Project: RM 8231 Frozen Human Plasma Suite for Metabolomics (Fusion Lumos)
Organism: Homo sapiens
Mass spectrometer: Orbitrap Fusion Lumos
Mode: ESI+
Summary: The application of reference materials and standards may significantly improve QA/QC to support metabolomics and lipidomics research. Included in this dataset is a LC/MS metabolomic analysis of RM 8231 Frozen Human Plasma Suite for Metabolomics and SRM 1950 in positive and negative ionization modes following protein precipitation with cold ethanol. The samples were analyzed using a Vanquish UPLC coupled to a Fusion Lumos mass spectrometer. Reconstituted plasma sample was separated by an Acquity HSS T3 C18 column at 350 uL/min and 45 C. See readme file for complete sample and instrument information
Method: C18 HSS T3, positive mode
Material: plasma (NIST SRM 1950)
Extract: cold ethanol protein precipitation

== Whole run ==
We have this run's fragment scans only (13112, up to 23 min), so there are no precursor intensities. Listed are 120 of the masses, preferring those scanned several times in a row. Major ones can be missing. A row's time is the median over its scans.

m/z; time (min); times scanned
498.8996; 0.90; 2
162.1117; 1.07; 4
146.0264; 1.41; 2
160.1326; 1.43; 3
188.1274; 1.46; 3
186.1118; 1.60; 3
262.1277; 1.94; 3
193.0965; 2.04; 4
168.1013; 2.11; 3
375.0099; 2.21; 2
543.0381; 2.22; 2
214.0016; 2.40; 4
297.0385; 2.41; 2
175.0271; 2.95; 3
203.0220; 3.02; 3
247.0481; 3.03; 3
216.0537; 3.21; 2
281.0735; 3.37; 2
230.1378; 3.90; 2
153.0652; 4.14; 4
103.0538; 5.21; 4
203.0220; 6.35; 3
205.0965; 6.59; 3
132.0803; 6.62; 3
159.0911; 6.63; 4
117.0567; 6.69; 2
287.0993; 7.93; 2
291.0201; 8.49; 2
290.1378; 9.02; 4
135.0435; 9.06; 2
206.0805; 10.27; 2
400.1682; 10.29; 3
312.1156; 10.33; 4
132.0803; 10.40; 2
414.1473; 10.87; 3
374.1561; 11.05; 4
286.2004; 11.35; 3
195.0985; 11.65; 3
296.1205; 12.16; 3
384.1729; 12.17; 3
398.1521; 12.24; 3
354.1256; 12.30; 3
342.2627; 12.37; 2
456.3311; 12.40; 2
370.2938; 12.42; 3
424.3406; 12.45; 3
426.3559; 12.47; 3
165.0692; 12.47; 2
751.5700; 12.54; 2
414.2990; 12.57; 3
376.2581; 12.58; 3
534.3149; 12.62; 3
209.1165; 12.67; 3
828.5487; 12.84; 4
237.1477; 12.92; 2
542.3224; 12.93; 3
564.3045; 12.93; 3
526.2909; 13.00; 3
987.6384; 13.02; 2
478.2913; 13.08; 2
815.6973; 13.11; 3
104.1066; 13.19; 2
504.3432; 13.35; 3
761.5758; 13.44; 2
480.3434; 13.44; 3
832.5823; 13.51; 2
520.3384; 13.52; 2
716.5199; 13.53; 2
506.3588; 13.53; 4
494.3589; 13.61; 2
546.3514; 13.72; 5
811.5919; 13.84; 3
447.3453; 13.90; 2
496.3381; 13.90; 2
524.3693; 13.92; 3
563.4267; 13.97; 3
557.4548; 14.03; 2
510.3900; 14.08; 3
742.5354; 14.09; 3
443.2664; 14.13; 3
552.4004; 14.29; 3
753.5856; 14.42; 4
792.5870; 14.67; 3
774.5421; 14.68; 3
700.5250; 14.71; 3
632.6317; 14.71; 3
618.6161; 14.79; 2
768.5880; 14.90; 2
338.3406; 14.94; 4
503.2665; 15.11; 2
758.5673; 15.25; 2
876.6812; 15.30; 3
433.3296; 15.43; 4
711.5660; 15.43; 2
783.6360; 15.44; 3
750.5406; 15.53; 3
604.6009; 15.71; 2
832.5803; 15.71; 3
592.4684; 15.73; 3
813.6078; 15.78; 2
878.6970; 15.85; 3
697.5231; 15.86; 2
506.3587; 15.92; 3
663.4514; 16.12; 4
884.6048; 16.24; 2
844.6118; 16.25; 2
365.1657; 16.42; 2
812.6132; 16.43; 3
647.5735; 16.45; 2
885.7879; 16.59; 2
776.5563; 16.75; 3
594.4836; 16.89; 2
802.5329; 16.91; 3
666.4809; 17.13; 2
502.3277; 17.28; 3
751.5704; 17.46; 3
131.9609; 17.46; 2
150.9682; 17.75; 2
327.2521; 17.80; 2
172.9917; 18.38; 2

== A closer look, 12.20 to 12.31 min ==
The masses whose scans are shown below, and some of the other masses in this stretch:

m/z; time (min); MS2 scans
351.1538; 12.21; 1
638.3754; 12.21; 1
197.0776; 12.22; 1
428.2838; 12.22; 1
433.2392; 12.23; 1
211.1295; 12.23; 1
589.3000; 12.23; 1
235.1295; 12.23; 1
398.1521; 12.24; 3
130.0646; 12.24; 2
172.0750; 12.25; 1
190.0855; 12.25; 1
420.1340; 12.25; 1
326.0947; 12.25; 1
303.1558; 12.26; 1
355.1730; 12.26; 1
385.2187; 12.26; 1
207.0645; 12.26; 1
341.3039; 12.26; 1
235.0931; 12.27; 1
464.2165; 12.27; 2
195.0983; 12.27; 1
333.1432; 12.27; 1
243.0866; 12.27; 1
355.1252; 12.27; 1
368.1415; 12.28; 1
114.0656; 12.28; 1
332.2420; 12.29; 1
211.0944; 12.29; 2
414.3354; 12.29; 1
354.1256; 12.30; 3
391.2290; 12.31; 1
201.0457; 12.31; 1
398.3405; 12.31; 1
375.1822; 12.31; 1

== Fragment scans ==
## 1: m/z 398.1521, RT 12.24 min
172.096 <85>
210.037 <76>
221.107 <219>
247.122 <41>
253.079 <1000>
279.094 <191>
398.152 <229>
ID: Ion formula C21H24N3O3S+; adduct and structure open.

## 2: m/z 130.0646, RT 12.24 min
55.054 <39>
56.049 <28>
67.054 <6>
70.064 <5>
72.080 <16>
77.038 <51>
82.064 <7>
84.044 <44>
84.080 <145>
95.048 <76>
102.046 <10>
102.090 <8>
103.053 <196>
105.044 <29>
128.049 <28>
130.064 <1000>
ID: Ion formula C9H8N+; adduct and structure open.

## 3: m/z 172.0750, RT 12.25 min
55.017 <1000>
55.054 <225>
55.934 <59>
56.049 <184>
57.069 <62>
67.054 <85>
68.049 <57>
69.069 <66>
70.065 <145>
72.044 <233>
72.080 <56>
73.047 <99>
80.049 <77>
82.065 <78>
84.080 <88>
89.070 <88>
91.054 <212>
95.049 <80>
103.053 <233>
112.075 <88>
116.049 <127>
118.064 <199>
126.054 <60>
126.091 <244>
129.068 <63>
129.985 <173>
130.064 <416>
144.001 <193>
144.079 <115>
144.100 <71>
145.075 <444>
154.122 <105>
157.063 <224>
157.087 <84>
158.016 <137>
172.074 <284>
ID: C11H10NO+; most likely C11H9NO as [M+H]+. No structure assigned. (p = 0.75).
Peaks:
172.074 = C11H10NO+ precursor
144.079 = C10H10N+ (CO lost)
130.064 = C9H8N+ (C2H2O lost)
129.068 = C10H9+ (HNCO lost)
118.064 = C8H8N+ (C3H2O lost)
116.049 = C8H6N+ (C3H4O lost)
103.053 = C8H7+ (C3H3NO lost)
95.049 = C6H7O+ (C5H3N lost)
91.054 = C7H7+ (C4H3NO lost)
80.049 = C5H6N+ (C6H4O lost)
72.044 = C3H6NO+
68.049 = C4H6N+
67.054 = C5H7+
56.049 = C3H6N+
55.017 = C3H3O+
Candidates, with the chance of each:
Indole-3-propionic acid, O=C(O)CCc1c[nH]c2ccccc12 as [M+H-H2O]+ (8%)
1-indol-1-ylprop-2-en-1-one, C=CC(=O)n1ccc2ccccc21 as [M+H]+ (5%)
1-(1H-indol-3-yl)prop-2-en-1-one, C=CC(=O)c1c[nH]c2ccccc12 as [M+H]+ (5%)
something else (82%)

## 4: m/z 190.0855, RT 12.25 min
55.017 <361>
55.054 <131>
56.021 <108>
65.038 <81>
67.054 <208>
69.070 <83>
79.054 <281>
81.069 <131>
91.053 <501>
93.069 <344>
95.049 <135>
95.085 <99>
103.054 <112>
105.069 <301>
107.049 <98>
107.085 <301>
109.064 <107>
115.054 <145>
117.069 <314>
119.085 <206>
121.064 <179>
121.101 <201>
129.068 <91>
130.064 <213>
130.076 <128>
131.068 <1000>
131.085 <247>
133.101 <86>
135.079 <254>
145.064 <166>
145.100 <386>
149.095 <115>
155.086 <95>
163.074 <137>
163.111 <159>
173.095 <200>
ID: Ion formula C11H12NO2+; adduct and structure open. (p = 0.99).
Peaks:
163.074 = C10H11O2+ (HCN lost)
145.064 = C10H9O+ (CH3NO lost)
135.079 = C9H11O+ (C2HNO lost)
131.085 = C10H11+ (CHNO2 lost)
130.076 = C10H10+•
130.064 = C9H8N+ (C2H4O2 lost)
129.068 = C10H9+ (CH3NO2 lost)
121.064 = C8H9O+ (C3H3NO lost)
119.085 = C9H11+ (C2HNO2 lost)
117.069 = C9H9+ (C2H3NO2 lost)
115.054 = C9H7+ (C2H5NO2 lost)
109.064 = C7H9O+ (C4H3NO lost)
107.085 = C8H11+ (C3HNO2 lost)
107.049 = C7H7O+ (C4H5NO lost)
105.069 = C8H9+ (C3H3NO2 lost)
103.054 = C8H7+ (C3H5NO2 lost)
95.049 = C6H7O+ (C5H5NO lost)
93.069 = C7H9+ (C4H3NO2 lost)
91.053 = C7H7+ (C4H5NO2 lost)
81.069 = C6H9+
79.054 = C6H7+
69.070 = C5H9+
67.054 = C5H7+
65.038 = C5H5+
55.054 = C4H7+
55.017 = C3H3O+

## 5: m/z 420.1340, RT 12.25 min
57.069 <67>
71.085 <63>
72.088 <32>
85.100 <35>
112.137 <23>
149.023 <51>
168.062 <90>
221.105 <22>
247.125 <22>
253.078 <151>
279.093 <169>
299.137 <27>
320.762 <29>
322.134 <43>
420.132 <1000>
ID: Tentatively O=C(O)COCCN1CCN(C2=Nc3ccccc3Sc3ccccc32)CC1 (C21H23N3O3S, [M+Na]+). This ion alone may not settle the call. (p = 0.70).
Peaks:
420.132 = C21H23N3NaO3S+ precursor
322.134 = C19H20N3S+ (C2H3NaO3 lost)
299.137 = C17H19N2O3+
279.093 = C17H15N2S+
253.078 = C15H13N2S+
247.125 = C14H19N2S+
168.062 = C6H11NNaO3+
149.023 = C8H5O3+
85.100 = C6H13+
71.085 = C5H11+
57.069 = C4H9+

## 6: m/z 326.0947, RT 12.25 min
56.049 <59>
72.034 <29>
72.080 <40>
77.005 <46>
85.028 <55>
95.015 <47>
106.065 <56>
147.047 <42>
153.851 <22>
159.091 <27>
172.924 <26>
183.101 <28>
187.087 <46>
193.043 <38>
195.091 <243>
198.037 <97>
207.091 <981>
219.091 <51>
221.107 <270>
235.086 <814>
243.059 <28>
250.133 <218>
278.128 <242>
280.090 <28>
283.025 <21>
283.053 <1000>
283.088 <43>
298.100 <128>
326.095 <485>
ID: Ion formula probably C17H16N3O2S+. (p = 0.80).
Peaks:
326.095 = C17H16N3O2S+ precursor
298.100 = C16H16N3OS+ (CO lost)
283.088 = C16H15N2OS+ (HNCO lost)
235.086 = C15H11N2O+ (C2H5NOS lost)
207.091 = C14H11N2+
195.091 = C13H11N2+
106.065 = C7H8N+
95.015 = C2H7O2S+
85.028 = C4H5O2+
77.005 = C2H5OS+
56.049 = C3H6N+

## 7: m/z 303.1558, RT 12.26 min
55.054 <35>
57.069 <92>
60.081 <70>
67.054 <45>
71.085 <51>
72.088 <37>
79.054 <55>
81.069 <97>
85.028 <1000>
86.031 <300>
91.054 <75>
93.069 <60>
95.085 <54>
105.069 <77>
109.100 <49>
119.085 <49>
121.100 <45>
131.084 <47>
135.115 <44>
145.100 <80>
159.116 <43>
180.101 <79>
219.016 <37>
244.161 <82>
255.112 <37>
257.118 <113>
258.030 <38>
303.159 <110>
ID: [M+Na]+ of C16H24O4, probably CC1CCCC=CC2CC(O)CC2C(O)C=CC(=O)O1. This scan alone may not settle the call. (p = 0.77).
Peaks:
159.116 = C12H15+
145.100 = C11H13+
135.115 = C10H15+
131.084 = C10H11+
121.100 = C9H13+
119.085 = C9H11+
109.100 = C8H13+
105.069 = C8H9+
95.085 = C7H11+
93.069 = C7H9+
91.054 = C7H7+
85.028 = C4H5O2+
81.069 = C6H9+
79.054 = C6H7+
71.085 = C5H11+
67.054 = C5H7+
57.069 = C4H9+
Candidates for C16H24O4 [M+Na]+, with the chance of each:
CC1CCCC=CC2CC(O)CC2C(O)C=CC(=O)O1 (77%)
something else (23%)

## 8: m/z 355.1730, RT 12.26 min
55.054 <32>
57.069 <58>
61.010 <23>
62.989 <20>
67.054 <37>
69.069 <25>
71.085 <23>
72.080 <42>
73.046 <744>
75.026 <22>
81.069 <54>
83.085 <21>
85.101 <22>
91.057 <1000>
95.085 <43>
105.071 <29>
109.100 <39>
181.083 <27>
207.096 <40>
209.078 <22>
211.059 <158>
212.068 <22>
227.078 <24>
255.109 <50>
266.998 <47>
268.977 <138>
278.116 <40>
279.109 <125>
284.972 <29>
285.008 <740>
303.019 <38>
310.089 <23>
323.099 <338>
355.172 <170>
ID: Reads as siloxane background ion. (p = 0.95)

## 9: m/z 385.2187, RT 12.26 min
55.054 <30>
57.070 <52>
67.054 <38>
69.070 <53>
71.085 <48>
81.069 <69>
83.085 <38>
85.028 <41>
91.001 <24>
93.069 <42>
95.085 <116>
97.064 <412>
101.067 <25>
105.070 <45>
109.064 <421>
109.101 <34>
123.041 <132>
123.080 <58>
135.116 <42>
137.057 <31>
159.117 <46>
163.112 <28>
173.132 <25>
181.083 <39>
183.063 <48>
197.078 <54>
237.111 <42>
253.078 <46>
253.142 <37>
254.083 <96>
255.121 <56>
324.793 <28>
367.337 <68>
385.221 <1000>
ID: Fragments with one fitting formula: 173.132 C13H17+, 135.116 C10H15+, 123.080 C8H11O+, 109.101 C8H13+, 109.064 C7H9O+, 105.070 C8H9+, 97.064 C6H9O+, 95.085 C7H11+, 93.069 C7H9+, 85.028 C4H5O2+, 83.085 C6H11+, 81.069 C6H9+, 71.085 C5H11+, 69.070 C5H9+, 67.054 C5H7+, 57.070 C4H9+, 55.054 C4H7+.

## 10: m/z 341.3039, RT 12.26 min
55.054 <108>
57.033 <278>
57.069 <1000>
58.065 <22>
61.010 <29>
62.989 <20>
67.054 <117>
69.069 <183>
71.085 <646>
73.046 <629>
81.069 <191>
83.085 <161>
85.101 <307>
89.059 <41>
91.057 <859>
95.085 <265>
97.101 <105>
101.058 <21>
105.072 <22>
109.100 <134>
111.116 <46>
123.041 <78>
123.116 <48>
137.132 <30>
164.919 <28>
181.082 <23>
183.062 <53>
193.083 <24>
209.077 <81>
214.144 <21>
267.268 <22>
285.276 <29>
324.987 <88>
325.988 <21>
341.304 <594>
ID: Probably MG 18:0, C21H42O4, as [M+H-H2O]+. (p = 0.83).
Peaks:
341.304 = C21H41O3+ precursor
123.116 = C9H15+
111.116 = C8H15+
109.100 = C8H13+
97.101 = C7H13+
95.085 = C7H11+
85.101 = C6H13+
83.085 = C6H11+
81.069 = C6H9+
71.085 = C5H11+
69.069 = C5H9+
67.054 = C5H7+
57.069 = C4H9+
57.033 = C3H5O+
55.054 = C4H7+

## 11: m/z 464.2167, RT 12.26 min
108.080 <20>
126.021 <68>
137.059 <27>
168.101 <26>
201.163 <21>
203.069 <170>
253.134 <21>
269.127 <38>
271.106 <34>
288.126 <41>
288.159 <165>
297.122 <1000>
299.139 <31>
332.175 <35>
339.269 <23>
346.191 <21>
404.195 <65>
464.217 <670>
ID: C26H30N3O5+; most likely C26H29N3O5 as [M+H]+. No structure assigned.

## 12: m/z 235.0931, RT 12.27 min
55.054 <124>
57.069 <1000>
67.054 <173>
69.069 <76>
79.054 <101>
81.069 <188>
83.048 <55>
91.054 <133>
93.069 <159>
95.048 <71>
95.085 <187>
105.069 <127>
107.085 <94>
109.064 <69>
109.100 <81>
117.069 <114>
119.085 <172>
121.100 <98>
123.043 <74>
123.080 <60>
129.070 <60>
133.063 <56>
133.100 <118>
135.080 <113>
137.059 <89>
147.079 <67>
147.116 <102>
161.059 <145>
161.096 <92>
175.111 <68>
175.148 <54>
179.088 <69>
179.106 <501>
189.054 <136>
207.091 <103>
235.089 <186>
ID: Ion formula probably C11H16NaO4+. (p = 0.54).
Peaks:
161.096 = C11H13O+
161.059 = C10H9O2+
147.079 = C10H11O+
137.059 = C8H9O2+ (C3H7NaO2 lost)
135.080 = C9H11O+
133.100 = C10H13+
133.063 = C9H9O+
129.070 = C10H9+
123.080 = C8H11O+
123.043 = C7H7O2+
121.100 = C9H13+
119.085 = C9H11+
117.069 = C9H9+
109.100 = C8H13+
109.064 = C7H9O+
107.085 = C8H11+
105.069 = C8H9+
95.085 = C7H11+
95.048 = C6H7O+
93.069 = C7H9+
91.054 = C7H7+
83.048 = C5H7O+
81.069 = C6H9+
79.054 = C6H7+
69.069 = C5H9+
67.054 = C5H7+
57.069 = C4H9+
55.054 = C4H7+

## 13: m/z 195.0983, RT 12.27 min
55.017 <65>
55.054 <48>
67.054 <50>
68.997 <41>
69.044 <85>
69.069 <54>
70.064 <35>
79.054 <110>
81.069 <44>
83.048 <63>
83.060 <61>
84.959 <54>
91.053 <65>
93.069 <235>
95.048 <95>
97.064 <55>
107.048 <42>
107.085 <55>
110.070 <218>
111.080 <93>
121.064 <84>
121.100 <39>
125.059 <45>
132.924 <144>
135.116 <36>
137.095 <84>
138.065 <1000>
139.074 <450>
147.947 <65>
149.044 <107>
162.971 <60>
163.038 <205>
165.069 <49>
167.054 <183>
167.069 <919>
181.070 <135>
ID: Ion formula probably C9H16NaO3+. Possibly formed in the source.

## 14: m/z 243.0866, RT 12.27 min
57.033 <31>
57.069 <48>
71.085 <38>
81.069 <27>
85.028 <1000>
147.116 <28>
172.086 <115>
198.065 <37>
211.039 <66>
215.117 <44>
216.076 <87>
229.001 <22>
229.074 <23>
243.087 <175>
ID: [M+H]+ of C12H10N4O2; probably lumichrome, Cc1cc2nc3[nH]c(=O)[nH]c(=O)c3nc2cc1C or a near isomer. (p = 0.79).
Peaks:
243.087 = C12H11N4O2+ precursor
216.076 = C11H10N3O2+ (HCN lost)
172.086 = C10H10N3+ (C2HNO2 lost)
85.028 = C4H5O2+
Candidates for C12H10N4O2 [M+H]+, with the chance of each:
lumichrome, Cc1cc2nc3[nH]c(=O)[nH]c(=O)c3nc2cc1C (46%)
Cc1cc2nc3[nH]c(=O)c(=O)[nH]c3nc2cc1C (4%)
6,9-dimethyl-1H-benzo[g]pteridine-2,4-dione, Cc1ccc(C)c2nc3c(=O)[nH]c(=O)[nH]c3nc12 (3%)
something else (47%)

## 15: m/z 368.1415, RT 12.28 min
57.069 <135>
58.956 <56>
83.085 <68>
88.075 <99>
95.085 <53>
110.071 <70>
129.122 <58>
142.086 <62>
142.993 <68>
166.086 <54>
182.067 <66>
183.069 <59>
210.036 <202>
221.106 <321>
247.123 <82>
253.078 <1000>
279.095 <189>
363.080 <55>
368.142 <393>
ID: C20H22N3O2S+; most likely C20H21N3O2S as [M+H]+. No structure assigned. (p = 0.95). Class: Benzothiazepines.
Peaks:
368.142 = C20H22N3O2S+ precursor
253.078 = C15H13N2S+
221.106 = C15H13N2+
210.036 = C13H8NS+
142.086 = C7H12NO2+
110.071 = C5H8N3+
95.085 = C7H11+
88.075 = C4H10NO+
83.085 = C6H11+
57.069 = C4H9+
Candidates for C20H21N3O2S [M+H]+, with the chance of each:
O=C(O)CCN1CCN(C2=Nc3ccccc3Sc3ccccc32)CC1 (36%)
COC(=O)CN1CCN(C2=Nc3ccccc3Sc3ccccc32)CC1 (in silico) (14%)
something else (50%)

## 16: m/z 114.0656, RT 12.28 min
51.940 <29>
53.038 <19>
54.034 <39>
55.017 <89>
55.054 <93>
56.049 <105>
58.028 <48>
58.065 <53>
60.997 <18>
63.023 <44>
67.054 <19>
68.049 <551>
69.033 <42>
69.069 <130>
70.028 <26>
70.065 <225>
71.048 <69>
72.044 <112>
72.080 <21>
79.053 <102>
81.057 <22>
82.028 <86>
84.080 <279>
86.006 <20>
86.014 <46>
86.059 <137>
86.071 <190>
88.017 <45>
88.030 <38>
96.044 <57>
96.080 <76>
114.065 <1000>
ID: C4H8N3O+; most likely C4H7N3O as [M+H]+. No structure assigned.

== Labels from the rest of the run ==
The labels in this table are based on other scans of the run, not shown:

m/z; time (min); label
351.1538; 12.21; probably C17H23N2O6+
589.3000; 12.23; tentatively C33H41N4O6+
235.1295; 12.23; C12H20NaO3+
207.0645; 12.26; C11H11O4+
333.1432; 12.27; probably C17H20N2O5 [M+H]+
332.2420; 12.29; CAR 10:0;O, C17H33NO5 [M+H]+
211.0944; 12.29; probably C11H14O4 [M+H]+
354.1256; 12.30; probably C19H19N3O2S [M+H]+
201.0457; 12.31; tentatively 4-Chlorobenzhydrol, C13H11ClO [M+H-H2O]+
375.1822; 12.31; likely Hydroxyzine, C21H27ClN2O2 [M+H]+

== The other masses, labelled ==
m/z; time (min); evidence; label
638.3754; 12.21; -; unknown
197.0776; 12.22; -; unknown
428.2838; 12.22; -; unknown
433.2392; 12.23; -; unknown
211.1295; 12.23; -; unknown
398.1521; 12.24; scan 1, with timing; probably [M+H]+ of the molecule that gives 420.1340 (tentatively O=C(O)COCCN1CCN(C2=Nc3ccccc3Sc3ccccc32)CC1)
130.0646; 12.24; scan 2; probably C9H8N+
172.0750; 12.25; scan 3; probably C11H9NO [M+H]+
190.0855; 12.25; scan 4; C11H12NO2+
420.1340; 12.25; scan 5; tentatively O=C(O)COCCN1CCN(C2=Nc3ccccc3Sc3ccccc32)CC1, C21H23N3O3S [M+Na]+
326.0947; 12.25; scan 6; tentatively C17H16N3O2S+
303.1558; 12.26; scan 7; likely CC1CCCC=CC2CC(O)CC2C(O)C=CC(=O)O1, C16H24O4 [M+Na]+
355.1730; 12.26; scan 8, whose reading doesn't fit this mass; unknown
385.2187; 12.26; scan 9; unknown
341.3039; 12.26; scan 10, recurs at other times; likely MG 18:0, C21H42O4 [M+H-H2O]+ (perhaps background, or a peak's tail)
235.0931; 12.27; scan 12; tentatively C11H16NaO4+
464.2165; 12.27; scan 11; probably C26H29N3O5 [M+H]+
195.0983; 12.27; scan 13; tentatively C9H16NaO3+
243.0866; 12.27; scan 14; likely lumichrome or an isomer, C12H10N4O2 [M+H]+
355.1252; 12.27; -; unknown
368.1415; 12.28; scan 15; probably C20H21N3O2S [M+H]+
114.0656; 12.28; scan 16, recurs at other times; probably C4H7N3O [M+H]+ (perhaps background, or a peak's tail)
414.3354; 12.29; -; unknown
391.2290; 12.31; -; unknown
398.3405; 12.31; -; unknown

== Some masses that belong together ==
- At 12.25 min, 2 masses probably come from one molecule, tentatively O=C(O)COCCN1CCN(C2=Nc3ccccc3Sc3ccccc32)CC1 (C21H23N3O3S): 420.1340 [M+Na]+ and 398.1521 [M+H]+.